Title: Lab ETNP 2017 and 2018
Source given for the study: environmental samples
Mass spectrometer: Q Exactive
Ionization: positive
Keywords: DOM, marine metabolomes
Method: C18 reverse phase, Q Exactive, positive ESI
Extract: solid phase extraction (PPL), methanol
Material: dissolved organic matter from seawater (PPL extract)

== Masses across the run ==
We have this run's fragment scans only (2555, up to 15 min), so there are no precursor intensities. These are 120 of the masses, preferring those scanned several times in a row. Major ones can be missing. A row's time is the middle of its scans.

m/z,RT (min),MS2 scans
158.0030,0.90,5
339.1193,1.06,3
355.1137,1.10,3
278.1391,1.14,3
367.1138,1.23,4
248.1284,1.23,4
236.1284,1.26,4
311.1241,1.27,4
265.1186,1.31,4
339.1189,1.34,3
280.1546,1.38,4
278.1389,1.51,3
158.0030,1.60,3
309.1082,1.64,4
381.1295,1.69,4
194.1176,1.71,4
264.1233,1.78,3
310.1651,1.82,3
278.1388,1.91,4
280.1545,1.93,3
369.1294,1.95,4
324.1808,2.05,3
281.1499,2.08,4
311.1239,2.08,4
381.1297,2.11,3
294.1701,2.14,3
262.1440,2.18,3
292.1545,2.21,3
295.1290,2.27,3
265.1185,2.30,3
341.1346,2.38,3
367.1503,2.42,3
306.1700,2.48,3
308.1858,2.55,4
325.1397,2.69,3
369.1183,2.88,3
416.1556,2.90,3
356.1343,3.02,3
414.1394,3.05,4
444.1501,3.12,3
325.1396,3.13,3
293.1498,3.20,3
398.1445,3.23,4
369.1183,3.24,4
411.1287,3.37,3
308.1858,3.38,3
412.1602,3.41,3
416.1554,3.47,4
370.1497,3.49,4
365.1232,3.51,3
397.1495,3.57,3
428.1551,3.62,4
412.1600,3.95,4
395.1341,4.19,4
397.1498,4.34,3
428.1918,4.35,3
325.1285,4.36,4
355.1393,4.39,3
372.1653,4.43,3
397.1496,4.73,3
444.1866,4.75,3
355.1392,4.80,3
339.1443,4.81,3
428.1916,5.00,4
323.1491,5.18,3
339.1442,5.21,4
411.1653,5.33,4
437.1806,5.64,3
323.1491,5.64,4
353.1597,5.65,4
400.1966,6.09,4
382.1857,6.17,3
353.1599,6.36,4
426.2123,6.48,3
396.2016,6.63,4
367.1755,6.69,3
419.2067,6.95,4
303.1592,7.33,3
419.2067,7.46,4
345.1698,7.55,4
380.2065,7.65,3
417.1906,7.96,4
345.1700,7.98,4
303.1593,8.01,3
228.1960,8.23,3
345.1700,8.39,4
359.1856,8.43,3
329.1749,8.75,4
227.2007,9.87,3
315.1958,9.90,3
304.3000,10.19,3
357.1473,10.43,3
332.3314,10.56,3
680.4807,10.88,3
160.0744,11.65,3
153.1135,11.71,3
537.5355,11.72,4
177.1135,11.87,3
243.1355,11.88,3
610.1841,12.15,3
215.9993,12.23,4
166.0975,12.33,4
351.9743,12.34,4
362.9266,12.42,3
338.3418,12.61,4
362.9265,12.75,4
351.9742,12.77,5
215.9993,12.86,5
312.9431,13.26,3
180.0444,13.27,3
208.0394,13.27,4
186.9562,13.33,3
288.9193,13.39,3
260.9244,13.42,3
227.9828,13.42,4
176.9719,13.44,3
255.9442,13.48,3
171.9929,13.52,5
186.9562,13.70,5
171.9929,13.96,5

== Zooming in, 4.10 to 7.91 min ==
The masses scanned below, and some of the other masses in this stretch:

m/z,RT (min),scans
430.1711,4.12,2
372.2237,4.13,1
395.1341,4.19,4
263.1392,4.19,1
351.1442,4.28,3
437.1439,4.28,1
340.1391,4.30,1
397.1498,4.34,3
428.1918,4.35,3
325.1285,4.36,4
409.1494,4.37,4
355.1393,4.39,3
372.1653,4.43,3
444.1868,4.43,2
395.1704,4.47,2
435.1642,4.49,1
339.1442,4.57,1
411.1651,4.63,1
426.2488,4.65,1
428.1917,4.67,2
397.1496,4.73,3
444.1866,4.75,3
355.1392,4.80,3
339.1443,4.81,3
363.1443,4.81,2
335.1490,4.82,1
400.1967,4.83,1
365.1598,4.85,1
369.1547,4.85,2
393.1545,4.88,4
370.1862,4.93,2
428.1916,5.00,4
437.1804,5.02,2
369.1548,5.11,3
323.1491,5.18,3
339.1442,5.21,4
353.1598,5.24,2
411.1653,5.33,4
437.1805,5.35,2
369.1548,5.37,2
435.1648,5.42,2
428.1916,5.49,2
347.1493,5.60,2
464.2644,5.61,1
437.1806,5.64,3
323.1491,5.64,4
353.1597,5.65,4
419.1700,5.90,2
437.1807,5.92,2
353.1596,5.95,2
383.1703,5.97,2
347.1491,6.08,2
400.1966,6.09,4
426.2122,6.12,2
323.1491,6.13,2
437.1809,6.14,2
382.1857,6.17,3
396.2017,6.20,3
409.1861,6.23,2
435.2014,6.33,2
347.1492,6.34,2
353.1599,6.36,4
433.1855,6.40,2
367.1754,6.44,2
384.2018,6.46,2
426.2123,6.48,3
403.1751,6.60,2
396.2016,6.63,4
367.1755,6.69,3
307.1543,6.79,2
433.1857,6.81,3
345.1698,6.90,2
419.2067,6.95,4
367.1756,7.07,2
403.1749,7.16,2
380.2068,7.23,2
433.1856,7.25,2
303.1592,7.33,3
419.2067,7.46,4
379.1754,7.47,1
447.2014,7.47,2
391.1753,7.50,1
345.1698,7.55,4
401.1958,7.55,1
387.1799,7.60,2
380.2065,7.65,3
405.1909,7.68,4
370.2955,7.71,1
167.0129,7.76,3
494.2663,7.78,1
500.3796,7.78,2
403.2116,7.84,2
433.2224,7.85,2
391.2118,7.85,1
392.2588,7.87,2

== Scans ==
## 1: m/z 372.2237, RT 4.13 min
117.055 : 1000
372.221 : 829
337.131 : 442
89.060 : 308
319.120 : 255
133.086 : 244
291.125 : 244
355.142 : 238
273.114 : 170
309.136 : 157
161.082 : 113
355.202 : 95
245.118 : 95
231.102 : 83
Fragments with one fitting formula: 161.082 C8H9N4+, 133.086 C6H13O3+, 117.055 C5H9O3+, 89.060 C4H9O2+. Possible markers: 133.086 (polyethylene glycol unit), 89.060 (polyethylene glycol unit).

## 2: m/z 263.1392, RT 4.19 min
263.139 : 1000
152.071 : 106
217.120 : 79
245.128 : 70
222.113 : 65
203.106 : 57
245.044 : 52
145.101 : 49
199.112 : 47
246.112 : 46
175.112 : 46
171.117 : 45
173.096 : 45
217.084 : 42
Ion formula C14H19N2O3+; adduct and structure open. This scan alone may not settle the call. (p = 0.94).
Fragment ions:
- m/z 263.139 precursor
- m/z 246.112 C14H16NO3+ (NH3 lost)
- m/z 245.128 C14H17N2O2+ (H2O lost)
- m/z 222.113 C12H16NO3+ (C2H3N lost)
- m/z 175.112 C12H15O+ (C2H4N2O2 lost)
- m/z 173.096 C12H13O+ (C2H6N2O2 lost)
- m/z 171.117 C13H15+ (CH4N2O3 lost)
- m/z 152.071 C8H10NO2+ (C6H9NO lost)
- m/z 145.101 C11H13+ (C3H6N2O3 lost)

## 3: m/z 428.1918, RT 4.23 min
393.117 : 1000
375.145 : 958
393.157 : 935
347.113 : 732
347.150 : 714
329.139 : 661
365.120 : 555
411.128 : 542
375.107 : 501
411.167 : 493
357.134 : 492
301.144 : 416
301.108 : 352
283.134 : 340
C20H30NO9+; most likely C20H26O9 as [M+NH4]+. No structure assigned. (p = 0.96).
Fragment ions:
- m/z 375.145 C20H23O7+ (2 H2O + NH3 lost)
- m/z 357.134 C20H21O6+
- m/z 347.150 C19H23O6+
- m/z 347.113 C18H19O7+
- m/z 329.139 C19H21O5+
- m/z 301.144 C18H21O4+
- m/z 301.108 C17H17O5+
- m/z 283.134 C18H19O3+

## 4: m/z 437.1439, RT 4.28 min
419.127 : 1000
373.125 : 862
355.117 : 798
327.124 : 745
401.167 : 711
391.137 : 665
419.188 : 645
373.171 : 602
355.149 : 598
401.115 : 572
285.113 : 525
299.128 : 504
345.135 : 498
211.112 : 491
Reads as calcium adduct ion (CaC15H29N2O10+). (p = 0.58)

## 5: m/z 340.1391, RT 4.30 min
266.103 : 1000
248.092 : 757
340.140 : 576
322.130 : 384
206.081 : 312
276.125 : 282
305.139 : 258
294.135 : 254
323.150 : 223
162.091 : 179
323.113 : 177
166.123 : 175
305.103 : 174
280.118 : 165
C16H22NO7+; most likely C16H21NO7 as [M+H]+. No structure assigned. (p = 0.77).
Fragment ions:
- m/z 340.140 precursor
- m/z 323.113 C16H19O7+ (NH3 lost)
- m/z 305.103 C16H17O6+ (H2O + NH3 lost)
- m/z 294.135 C15H20NO5+ (CH2O2 lost)
- m/z 280.118 C14H18NO5+ (C2H4O2 lost)
- m/z 266.103 C13H16NO5+ (C3H6O2 lost)
- m/z 248.092 C13H14NO4+ (C3H8O3 lost)
- m/z 206.081 C11H12NO3+ (C5H10O4 lost)
- m/z 166.123 C10H16NO+ (C6H6O6 lost)
- m/z 162.091 C10H12NO+ (C6H10O6 lost)

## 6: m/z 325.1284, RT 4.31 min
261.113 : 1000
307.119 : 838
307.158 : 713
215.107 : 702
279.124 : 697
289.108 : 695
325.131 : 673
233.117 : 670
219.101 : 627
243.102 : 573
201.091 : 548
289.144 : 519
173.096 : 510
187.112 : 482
Precursor loses 2 H2O to 289.108, CH2O2 to 279.124, CH2O2 + H2O to 261.113.

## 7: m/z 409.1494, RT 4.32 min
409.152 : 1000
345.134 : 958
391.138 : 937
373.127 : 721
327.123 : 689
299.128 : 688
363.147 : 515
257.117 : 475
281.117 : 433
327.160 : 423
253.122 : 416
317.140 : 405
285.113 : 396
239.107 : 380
Precursor loses H2O to 391.138, CH2O2 + H2O to 345.134.

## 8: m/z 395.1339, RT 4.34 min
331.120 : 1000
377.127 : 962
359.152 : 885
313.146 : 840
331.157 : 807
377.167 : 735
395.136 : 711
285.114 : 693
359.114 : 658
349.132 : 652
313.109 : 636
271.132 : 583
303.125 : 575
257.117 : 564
Ion formula C19H23O9+; adduct and structure open. This scan alone may not settle the call.

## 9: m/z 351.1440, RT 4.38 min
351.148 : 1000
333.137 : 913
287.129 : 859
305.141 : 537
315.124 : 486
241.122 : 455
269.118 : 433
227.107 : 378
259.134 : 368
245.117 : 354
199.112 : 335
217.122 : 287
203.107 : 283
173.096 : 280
Precursor loses 2 H2O to 315.124, CH2O2 + H2O to 287.129.

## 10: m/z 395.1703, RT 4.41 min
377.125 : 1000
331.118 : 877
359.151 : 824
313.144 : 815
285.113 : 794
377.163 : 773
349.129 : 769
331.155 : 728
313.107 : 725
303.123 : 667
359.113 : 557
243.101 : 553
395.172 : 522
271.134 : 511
C20H27O8+; most likely C20H26O8 as [M+H]+. No structure assigned. (p = 0.97).
Fragment ions:
- m/z 395.172 precursor
- m/z 349.129 C18H21O7+ (C2H6O lost)
- m/z 331.155 C19H23O5+ (CH2O2 + H2O lost)
- m/z 331.118 C18H19O6+
- m/z 313.144 C19H21O4+
- m/z 313.107 C18H17O5+
- m/z 303.123 C17H19O5+ (C3H8O3 lost)
- m/z 285.113 C17H17O4+
- m/z 271.134 C17H19O3+ (C3H8O5 lost)
- m/z 243.101 C15H15O3+ (C5H12O5 lost)

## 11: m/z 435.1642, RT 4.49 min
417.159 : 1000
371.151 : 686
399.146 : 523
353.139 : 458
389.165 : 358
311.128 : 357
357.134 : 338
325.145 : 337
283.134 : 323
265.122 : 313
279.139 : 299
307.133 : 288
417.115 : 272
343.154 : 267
Reads as calcium adduct ion (CaC16H31N2O9+). (p = 0.54)

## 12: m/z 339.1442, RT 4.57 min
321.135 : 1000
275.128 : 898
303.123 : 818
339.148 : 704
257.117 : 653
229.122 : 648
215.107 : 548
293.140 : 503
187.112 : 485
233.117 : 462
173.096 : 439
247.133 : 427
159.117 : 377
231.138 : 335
Precursor loses H2O to 321.135, 2 H2O to 303.123, CH2O2 to 293.140, CH2O2 + H2O to 275.128. Fragments with one fitting formula: 159.117 C12H15+.

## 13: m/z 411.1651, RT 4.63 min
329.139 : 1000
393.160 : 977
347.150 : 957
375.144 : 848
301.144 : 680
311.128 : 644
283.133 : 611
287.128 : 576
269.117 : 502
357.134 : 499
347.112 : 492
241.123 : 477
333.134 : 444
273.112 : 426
[M+H]+ of C20H26O9; a weak lead is Bruceine D, CC1=CC(=O)C(O)C2(C)C1CC1OC(=O)C(O)C3(O)C4(C)OCC13C2C(O)C4O or something close to it. (p = 0.69).
Fragment ions:
- m/z 375.144 C20H23O7+ (2 H2O lost)
- m/z 357.134 C20H21O6+ (3 H2O lost)
- m/z 347.150 C19H23O6+ (CH2O2 + H2O lost)
- m/z 347.112 C18H19O7+
- m/z 333.134 C18H21O6+ (C2H6O3 lost)
- m/z 329.139 C19H21O5+
- m/z 311.128 C19H19O4+
- m/z 301.144 C18H21O4+ (C2H6O5 lost)
- m/z 287.128 C17H19O4+ (C3H8O5 lost)
- m/z 283.133 C18H19O3+
- m/z 273.112 C16H17O4+ (C4H10O5 lost)
- m/z 269.117 C17H17O3+
- m/z 241.123 C16H17O2+ (C4H10O7 lost)

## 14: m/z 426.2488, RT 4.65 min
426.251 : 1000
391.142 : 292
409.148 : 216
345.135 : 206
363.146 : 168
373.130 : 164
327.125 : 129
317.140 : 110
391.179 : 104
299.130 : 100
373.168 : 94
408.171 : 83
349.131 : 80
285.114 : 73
Best ion formula, uncertain: C22H36NO7+. This ion alone may not settle the call. Much of the strong signal is not assigned to this ion.

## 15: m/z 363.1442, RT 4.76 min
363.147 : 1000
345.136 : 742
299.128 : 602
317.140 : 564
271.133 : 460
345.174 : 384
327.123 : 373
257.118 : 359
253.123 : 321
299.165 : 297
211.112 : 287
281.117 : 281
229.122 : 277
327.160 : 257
Precursor loses 2 H2O to 327.123, CH2O2 to 317.140, CH2O2 + H2O to 299.128.

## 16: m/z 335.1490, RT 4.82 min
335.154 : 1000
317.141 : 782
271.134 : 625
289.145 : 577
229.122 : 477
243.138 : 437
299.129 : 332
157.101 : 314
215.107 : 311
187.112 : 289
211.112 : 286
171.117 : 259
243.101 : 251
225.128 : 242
Precursor loses 2 H2O to 299.129, CH2O2 to 289.145, CH2O2 + H2O to 271.134. Fragments with one fitting formula: 171.117 C13H15+, 157.101 C12H13+.

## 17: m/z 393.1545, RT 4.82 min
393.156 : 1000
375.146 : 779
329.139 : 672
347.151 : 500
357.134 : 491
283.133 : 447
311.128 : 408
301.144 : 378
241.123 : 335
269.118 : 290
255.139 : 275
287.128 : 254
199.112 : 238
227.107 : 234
Ion formula C20H25O8+; adduct and structure open. (p = 1.00).
Fragment ions:
- m/z 393.156 precursor
- m/z 357.134 C20H21O6+ (2 H2O lost)
- m/z 329.139 C19H21O5+ (CH2O2 + H2O lost)
- m/z 311.128 C19H19O4+
- m/z 301.144 C18H21O4+ (C2H4O4 lost)
- m/z 287.128 C17H19O4+ (C3H6O4 lost)
- m/z 283.133 C18H19O3+ (C2H6O5 lost)
- m/z 269.118 C17H17O3+ (C3H8O5 lost)
- m/z 255.139 C17H19O2+ (C3H6O6 lost)
- m/z 241.123 C16H17O2+ (C4H8O6 lost)
- m/z 227.107 C15H15O2+ (C5H10O6 lost)
- m/z 199.112 C14H15O+ (C6H10O7 lost)

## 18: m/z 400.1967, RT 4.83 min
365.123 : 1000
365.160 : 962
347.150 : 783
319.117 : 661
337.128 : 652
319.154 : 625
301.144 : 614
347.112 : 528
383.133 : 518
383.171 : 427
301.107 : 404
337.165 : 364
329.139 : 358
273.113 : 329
C19H30NO8+; most likely C19H26O8 as [M+NH4]+. No structure assigned. (p = 0.98).
Fragment ions:
- m/z 383.171 C19H27O8+ (NH3 lost)
- m/z 365.160 C19H25O7+ (H2O + NH3 lost)
- m/z 347.150 C19H23O6+ (2 H2O + NH3 lost)
- m/z 337.165 C18H25O6+ (CH5NO2 lost)
- m/z 337.128 C17H21O7+
- m/z 329.139 C19H21O5+
- m/z 319.154 C18H23O5+
- m/z 319.117 C17H19O6+
- m/z 301.144 C18H21O4+
- m/z 301.107 C17H17O5+
- m/z 273.113 C16H17O4+

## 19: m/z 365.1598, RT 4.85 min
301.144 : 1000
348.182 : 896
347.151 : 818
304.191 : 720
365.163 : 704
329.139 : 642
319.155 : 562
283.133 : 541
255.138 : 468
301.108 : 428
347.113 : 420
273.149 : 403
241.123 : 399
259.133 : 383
Precursor loses 2 H2O to 329.139, CH2O2 to 319.155, CH2O2 + H2O to 301.144.

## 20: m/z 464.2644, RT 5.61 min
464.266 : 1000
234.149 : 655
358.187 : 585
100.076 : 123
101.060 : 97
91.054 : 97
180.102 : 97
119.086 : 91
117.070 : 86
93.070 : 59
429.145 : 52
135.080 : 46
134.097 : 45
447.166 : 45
Ion formula C25H38NO7+; adduct and structure open. (p = 0.93).
Fragment ions:
- m/z 464.266 precursor
- m/z 358.187 C17H28NO7+ (C8H10 lost)
- m/z 234.149 C14H20NO2+
- m/z 180.102 C10H14NO2+
- m/z 135.080 C9H11O+
- m/z 134.097 C9H12N+
- m/z 119.086 C9H11+
- m/z 117.070 C9H9+
- m/z 101.060 C5H9O2+
- m/z 100.076 C5H10NO+
- m/z 93.070 C7H9+
- m/z 91.054 C7H7+

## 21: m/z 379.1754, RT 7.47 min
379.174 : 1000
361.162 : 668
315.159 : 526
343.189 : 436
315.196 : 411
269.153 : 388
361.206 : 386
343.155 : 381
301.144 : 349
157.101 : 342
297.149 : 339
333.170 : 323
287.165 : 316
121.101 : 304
C20H27O7+; most likely C20H26O7 as [M+H]+. No structure assigned. (p = 0.93).
Fragment ions:
- m/z 379.174 precursor
- m/z 343.155 C20H23O5+ (2 H2O lost)
- m/z 333.170 C19H25O5+ (CH2O2 lost)
- m/z 315.159 C19H23O4+ (CH2O2 + H2O lost)
- m/z 301.144 C18H21O4+ (C2H6O3 lost)
- m/z 297.149 C19H21O3+
- m/z 287.165 C18H23O3+ (C2H4O4 lost)
- m/z 269.153 C18H21O2+ (C2H6O5 lost)
- m/z 157.101 C12H13+
- m/z 121.101 C9H13+

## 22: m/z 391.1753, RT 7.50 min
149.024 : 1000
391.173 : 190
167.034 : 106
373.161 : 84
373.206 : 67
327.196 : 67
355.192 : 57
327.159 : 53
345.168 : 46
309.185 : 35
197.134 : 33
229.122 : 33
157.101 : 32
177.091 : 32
C21H27O7+; most likely C21H26O7 as [M+H]+. No structure assigned. (p = 0.80).
Fragment ions:
- m/z 391.173 precursor
- m/z 327.159 C20H23O4+ (CH2O2 + H2O lost)
- m/z 167.034 C8H7O4+
- m/z 149.024 C8H5O3+

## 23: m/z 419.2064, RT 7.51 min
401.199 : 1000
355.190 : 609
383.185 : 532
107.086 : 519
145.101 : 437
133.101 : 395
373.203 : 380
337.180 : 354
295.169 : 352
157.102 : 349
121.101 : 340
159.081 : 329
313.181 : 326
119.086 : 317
Precursor loses 2 H2O to 383.185, CH2O2 + H2O to 355.190. Fragments with one fitting formula: 157.102 C12H13+, 145.101 C11H13+, 133.101 C10H13+, 121.101 C9H13+, 119.086 C9H11+, 107.086 C8H11+.

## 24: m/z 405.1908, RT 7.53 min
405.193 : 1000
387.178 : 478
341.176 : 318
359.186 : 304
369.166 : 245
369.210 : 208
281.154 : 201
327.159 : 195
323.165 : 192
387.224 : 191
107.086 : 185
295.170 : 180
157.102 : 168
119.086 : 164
C22H29O7+; most likely C22H28O7 as [M+H]+. No structure assigned. (p = 0.88).
Fragment ions:
- m/z 405.193 precursor
- m/z 359.186 C21H27O5+ (CH2O2 lost)
- m/z 341.176 C21H25O4+ (CH2O2 + H2O lost)
- m/z 327.159 C20H23O4+ (C2H6O3 lost)
- m/z 323.165 C21H23O3+
- m/z 295.170 C20H23O2+ (C2H6O5 lost)
- m/z 281.154 C19H21O2+ (C3H8O5 lost)
- m/z 157.102 C12H13+
- m/z 119.086 C9H11+
- m/z 107.086 C8H11+

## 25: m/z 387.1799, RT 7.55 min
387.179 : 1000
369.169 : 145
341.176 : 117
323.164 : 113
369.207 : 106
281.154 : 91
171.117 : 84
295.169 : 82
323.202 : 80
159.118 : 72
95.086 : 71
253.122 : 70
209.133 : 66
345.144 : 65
Ion formula C22H27O6+; adduct and structure open. This scan alone may not settle the call. (p = 0.94).
Fragment ions:
- m/z 387.179 precursor
- m/z 369.169 C22H25O5+ (H2O lost)
- m/z 341.176 C21H25O4+ (CH2O2 lost)
- m/z 323.164 C21H23O3+ (CH2O2 + H2O lost)
- m/z 295.169 C20H23O2+ (C2H4O4 lost)
- m/z 281.154 C19H21O2+ (C3H6O4 lost)
- m/z 253.122 C17H17O2+ (C5H10O4 lost)
- m/z 209.133 C16H17+ (C6H10O6 lost)
- m/z 171.117 C13H15+
- m/z 159.118 C12H15+
- m/z 95.086 C7H11+

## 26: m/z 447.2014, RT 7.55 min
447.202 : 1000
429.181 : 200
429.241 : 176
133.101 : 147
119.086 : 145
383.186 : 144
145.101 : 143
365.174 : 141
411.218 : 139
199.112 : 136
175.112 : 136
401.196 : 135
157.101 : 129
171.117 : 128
Best ion formula, uncertain: C24H31O8+. (p = 0.82).
Fragment ions:
- m/z 447.202 precursor
- m/z 401.196 C23H29O6+ (CH2O2 lost)
- m/z 383.186 C23H27O5+ (CH2O2 + H2O lost)
- m/z 365.174 C23H25O4+
- m/z 199.112 C14H15O+
- m/z 175.112 C12H15O+
- m/z 171.117 C13H15+
- m/z 157.101 C12H13+
- m/z 145.101 C11H13+
- m/z 133.101 C10H13+
- m/z 119.086 C9H11+

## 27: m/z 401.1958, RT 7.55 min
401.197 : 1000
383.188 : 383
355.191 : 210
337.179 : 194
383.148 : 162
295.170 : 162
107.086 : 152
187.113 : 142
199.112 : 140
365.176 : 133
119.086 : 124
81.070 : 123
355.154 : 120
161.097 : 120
C23H29O6+; most likely C23H28O6 as [M+H]+. No structure assigned. (p = 0.77).
Fragment ions:
- m/z 401.197 precursor
- m/z 365.176 C23H25O4+ (2 H2O lost)
- m/z 355.191 C22H27O4+ (CH2O2 lost)
- m/z 355.154 C21H23O5+ (C2H6O lost)
- m/z 337.179 C22H25O3+ (CH2O2 + H2O lost)
- m/z 295.170 C20H23O2+ (C3H6O4 lost)
- m/z 199.112 C14H15O+
- m/z 187.113 C13H15O+
- m/z 161.097 C11H13O+
- m/z 119.086 C9H11+
- m/z 107.086 C8H11+
- m/z 81.070 C6H9+
Structure candidates for C23H28O6 [M+H]+, most likely first:
- CC12CCC(=O)C=C1CC(C(=O)O)C1C3CCC4(CCC(=O)O4)C3(C)CC3OC312 (0.32)
- CC12CC3OC34C(C3CC5(CC(=O)CCC54C)OC3=O)C1CCC21CCC(=O)O1 (0.06)
- CC12CCC(=O)C=C1CC(C(=O)O)C1C2C(=O)CC2(C)C1CCC21CCC(=O)O1 (0.05)
- CC12CCC(=O)C=C1C(O)C1C(=O)OC23CCC2(C)C(CCC24CCC(=O)O4)C13 (0.04)
- none of these (0.53)

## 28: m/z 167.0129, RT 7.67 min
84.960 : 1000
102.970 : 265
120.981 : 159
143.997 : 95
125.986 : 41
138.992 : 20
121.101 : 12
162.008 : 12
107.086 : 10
Reads as inorganic or metal-containing ion. (p = 0.80)

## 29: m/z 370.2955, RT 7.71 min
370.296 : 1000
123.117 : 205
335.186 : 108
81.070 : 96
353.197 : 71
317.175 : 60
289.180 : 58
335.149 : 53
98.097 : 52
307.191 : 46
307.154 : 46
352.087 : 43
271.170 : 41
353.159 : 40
Ion formula C21H40NO4+; adduct and structure open.

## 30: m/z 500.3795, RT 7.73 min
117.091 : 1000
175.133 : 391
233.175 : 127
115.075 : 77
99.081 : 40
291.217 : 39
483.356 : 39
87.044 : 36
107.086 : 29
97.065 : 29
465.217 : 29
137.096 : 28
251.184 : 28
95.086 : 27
Likely PPG (8), CC(O)COC(C)COC(C)COC(C)COC(C)COC(C)COC(C)COC(C)CO (C24H50O9, [M+NH4]+). (p = 0.75). Likely class: Organooxygen compounds.
Fragment ions:
- m/z 233.175 C12H25O4+
- m/z 175.133 C9H19O3+
- m/z 117.091 C6H13O2+
- m/z 115.075 C6H11O2+
- m/z 99.081 C6H11O+
Structure candidates for C24H50O9 [M+NH4]+, most likely first:
- PPG (8), CC(O)COC(C)COC(C)COC(C)COC(C)COC(C)COC(C)COC(C)CO (0.75)
- OCCCOCCCOCCCOCCCOCCCOCCCOCCCOCCCO (0.05)
- CC(O)COC(C)COC(C)COC(C)COCC(C)OCC(C)OCC(C)OCC(C)O (0.04)
- none of these (0.16)

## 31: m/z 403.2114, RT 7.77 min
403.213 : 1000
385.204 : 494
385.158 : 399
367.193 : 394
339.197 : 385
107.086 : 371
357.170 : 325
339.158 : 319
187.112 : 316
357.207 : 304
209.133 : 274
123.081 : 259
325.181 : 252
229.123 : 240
C23H31O6+; most likely C23H30O6 as [M+H]+. No structure assigned. (p = 0.71).
Fragment ions:
- m/z 403.213 precursor
- m/z 357.207 C22H29O4+ (CH2O2 lost)
- m/z 357.170 C21H25O5+ (C2H6O lost)
- m/z 339.197 C22H27O3+ (CH2O2 + H2O lost)
- m/z 339.158 C21H23O4+
- m/z 325.181 C21H25O3+ (C2H6O3 lost)
- m/z 229.123 C15H17O2+ (C8H14O4 lost)
- m/z 209.133 C16H17+ (C7H14O6 lost)
- m/z 187.112 C13H15O+
- m/z 123.081 C8H11O+
- m/z 107.086 C8H11+

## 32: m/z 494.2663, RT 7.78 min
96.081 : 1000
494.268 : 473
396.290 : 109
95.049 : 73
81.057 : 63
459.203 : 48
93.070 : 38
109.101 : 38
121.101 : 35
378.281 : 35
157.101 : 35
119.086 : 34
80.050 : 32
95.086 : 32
Tentative formulas, best first: C26H41NO6P+ 0.25. Precursor loses H3PO4 to 396.290. Fragments with one fitting formula: 96.081 C6H10N+, 95.049 C6H7O+.

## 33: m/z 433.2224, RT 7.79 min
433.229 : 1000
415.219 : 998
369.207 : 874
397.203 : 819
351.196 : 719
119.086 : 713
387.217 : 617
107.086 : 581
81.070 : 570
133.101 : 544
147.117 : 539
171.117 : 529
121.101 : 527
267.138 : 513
C24H33O7+; most likely C24H32O7 as [M+H]+. No structure assigned. (p = 0.83).
Fragment ions:
- m/z 397.203 C24H29O5+ (2 H2O lost)
- m/z 387.217 C23H31O5+ (CH2O2 lost)
- m/z 369.207 C23H29O4+ (CH2O2 + H2O lost)
- m/z 351.196 C23H27O3+
- m/z 267.138 C18H19O2+ (C6H14O5 lost)
- m/z 171.117 C13H15+
- m/z 147.117 C11H15+
- m/z 133.101 C10H13+
- m/z 121.101 C9H13+
- m/z 119.086 C9H11+
- m/z 107.086 C8H11+
- m/z 81.070 C6H9+
Structure candidates for C24H32O7 [M+H]+, most likely first:
- Atranone T, CC1=CCC2=C(C(C)C)C(O)C(=O)OC2(C)CCC(C)=C2OC(=O)C3C2C1OC3(C)O (0.11)
- none of these (0.89)

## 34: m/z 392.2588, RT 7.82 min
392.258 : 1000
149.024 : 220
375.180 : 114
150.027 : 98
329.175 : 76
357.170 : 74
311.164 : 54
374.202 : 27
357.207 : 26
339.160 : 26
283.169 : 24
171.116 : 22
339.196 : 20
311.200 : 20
No confident match or formula.

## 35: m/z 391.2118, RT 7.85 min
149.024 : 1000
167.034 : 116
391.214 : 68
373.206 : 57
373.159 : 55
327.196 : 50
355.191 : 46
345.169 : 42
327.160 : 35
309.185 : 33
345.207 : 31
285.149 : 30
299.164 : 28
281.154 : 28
C22H31O6+; most likely C22H30O6 as [M+H]+. No structure assigned. This scan alone may not settle the call. (p = 0.78).
Fragment ions:
- m/z 391.214 precursor
- m/z 355.191 C22H27O4+ (2 H2O lost)
- m/z 345.169 C20H25O5+ (C2H6O lost)
- m/z 327.196 C21H27O3+ (CH2O2 + H2O lost)
- m/z 167.034 C8H7O4+
- m/z 149.024 C8H5O3+
Structure candidates for C22H30O6 [M+H]+, most likely first:
- CCOC1OC(=O)C23CCC(C)C(C)(CCC4=CC(=O)OC4)C2CCC2OC213 (0.07)
- CCOC1c2cc(C(C)C)c(O)c(O)c2C23CC(O)CC(C)(C)C2C1OC3=O (0.04)
- none of these (0.89)

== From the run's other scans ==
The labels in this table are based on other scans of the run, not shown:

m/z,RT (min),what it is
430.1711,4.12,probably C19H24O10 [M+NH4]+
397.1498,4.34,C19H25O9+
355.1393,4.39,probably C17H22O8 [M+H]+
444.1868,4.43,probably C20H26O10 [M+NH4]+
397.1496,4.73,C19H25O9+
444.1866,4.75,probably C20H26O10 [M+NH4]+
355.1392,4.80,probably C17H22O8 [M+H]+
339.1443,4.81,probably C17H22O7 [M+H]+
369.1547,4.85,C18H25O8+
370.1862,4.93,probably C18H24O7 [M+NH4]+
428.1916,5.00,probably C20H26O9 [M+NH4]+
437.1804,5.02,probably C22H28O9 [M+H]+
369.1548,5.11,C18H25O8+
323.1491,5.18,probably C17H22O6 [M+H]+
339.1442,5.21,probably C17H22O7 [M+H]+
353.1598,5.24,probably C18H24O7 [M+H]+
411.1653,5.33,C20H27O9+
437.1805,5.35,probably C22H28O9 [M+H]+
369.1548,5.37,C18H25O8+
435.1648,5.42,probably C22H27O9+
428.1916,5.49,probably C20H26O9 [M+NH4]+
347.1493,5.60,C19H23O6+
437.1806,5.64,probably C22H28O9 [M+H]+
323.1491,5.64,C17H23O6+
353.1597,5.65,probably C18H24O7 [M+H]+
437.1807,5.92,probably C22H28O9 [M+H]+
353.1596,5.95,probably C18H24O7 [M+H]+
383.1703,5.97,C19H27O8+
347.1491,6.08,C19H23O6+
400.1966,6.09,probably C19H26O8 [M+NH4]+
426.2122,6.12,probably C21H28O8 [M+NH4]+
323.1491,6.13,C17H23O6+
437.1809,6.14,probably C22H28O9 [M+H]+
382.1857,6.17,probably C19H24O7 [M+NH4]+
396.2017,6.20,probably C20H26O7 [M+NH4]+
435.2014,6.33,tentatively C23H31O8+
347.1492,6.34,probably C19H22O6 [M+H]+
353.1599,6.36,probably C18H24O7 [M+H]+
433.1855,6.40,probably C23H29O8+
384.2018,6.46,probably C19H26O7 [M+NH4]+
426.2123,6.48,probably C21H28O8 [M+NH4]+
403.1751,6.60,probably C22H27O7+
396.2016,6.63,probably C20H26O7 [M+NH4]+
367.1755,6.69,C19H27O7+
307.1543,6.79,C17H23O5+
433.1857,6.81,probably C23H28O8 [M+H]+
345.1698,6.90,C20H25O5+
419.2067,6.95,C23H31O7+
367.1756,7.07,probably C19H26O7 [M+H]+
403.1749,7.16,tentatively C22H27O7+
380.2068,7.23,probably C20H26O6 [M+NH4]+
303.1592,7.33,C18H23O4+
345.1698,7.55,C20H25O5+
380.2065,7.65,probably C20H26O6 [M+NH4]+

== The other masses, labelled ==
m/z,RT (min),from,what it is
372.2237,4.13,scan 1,no label
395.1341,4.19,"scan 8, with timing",probably [M+H-H2O]+ of the molecule that gives 430.1711 (C19H24O10)
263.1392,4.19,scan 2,probably C14H19N2O3+
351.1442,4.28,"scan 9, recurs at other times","no label (perhaps background, or a peak's tail)"
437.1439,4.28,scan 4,probably a calcium adduct ion
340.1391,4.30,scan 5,probably C16H21NO7 [M+H]+
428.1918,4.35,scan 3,probably C20H26O9 [M+NH4]+
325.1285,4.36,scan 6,no label
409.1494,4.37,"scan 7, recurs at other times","no label (perhaps background, or a peak's tail)"
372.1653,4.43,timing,probably [M+NH4]+ of the molecule that gives 355.1393 (C17H22O8)
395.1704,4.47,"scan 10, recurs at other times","probably C20H26O8 [M+H]+ (perhaps background, or a peak's tail)"
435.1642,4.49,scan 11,probably a calcium adduct ion
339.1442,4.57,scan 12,no label
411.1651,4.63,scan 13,"tentatively Bruceine D or an isomer, C20H26O9 [M+H]+"
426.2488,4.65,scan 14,tentatively C22H36NO7+ (the spectrum may be mixed)
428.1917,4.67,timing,probably [M+NH4]+ of the molecule that gives 411.1651 (tentatively Bruceine D or an isomer)
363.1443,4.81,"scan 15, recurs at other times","no label (perhaps background, or a peak's tail)"
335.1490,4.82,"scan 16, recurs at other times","no label (perhaps background, or a peak's tail)"
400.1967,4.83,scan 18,probably C19H26O8 [M+NH4]+
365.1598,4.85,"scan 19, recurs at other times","no label (perhaps background, or a peak's tail)"
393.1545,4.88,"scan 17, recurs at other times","C20H25O8+ (perhaps background, or a peak's tail)"
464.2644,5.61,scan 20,C25H38NO7+
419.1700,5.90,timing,probably [M+H-H2O]+ of the molecule that gives 437.1807 (C22H28O9)
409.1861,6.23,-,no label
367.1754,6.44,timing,probably [M+H]+ of the molecule that gives 384.2018 (C19H26O7)
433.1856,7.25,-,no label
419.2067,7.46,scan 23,no label
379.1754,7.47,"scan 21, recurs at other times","probably C20H26O7 [M+H]+ (perhaps background, or a peak's tail)"
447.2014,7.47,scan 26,tentatively C24H31O8+
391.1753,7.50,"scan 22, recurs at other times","probably C21H26O7 [M+H]+ (perhaps background, or a peak's tail)"
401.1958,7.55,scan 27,probably C23H28O6 [M+H]+
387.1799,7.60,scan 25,probably C22H27O6+
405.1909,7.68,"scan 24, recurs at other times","probably C22H28O7 [M+H]+ (perhaps background, or a peak's tail)"
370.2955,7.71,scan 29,probably C21H40NO4+
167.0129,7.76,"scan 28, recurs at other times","probably an inorganic or metal-containing ion (perhaps background, or a peak's tail)"
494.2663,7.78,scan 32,no label
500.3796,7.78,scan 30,"likely PPG (8), C24H50O9 [M+NH4]+, usually a lab contaminant"
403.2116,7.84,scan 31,probably C23H30O6 [M+H]+
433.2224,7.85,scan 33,probably C24H32O7 [M+H]+
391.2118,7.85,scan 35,probably C22H30O6 [M+H]+
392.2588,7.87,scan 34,no label

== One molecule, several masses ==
- At 4.12 min, 2 masses probably come from one molecule, C19H24O10: 430.1711 [M+NH4]+ and 395.1341 [M+H-H2O]+.
- At 4.39 min, 2 masses probably come from one molecule, C17H22O8: 355.1393 [M+H]+ and 372.1653 [M+NH4]+.
- At 4.63 min, 2 masses probably come from one molecule, tentatively Bruceine D or an isomer (C20H26O9): 411.1651 [M+H]+ and 428.1917 [M+NH4]+.
- At 5.92 min, 2 masses probably come from one molecule, C22H28O9: 437.1807 [M+H]+ and 419.1700 [M+H-H2O]+.
- At 6.46 min, 2 masses probably come from one molecule, C19H26O7: 384.2018 [M+NH4]+ and 367.1754 [M+H]+.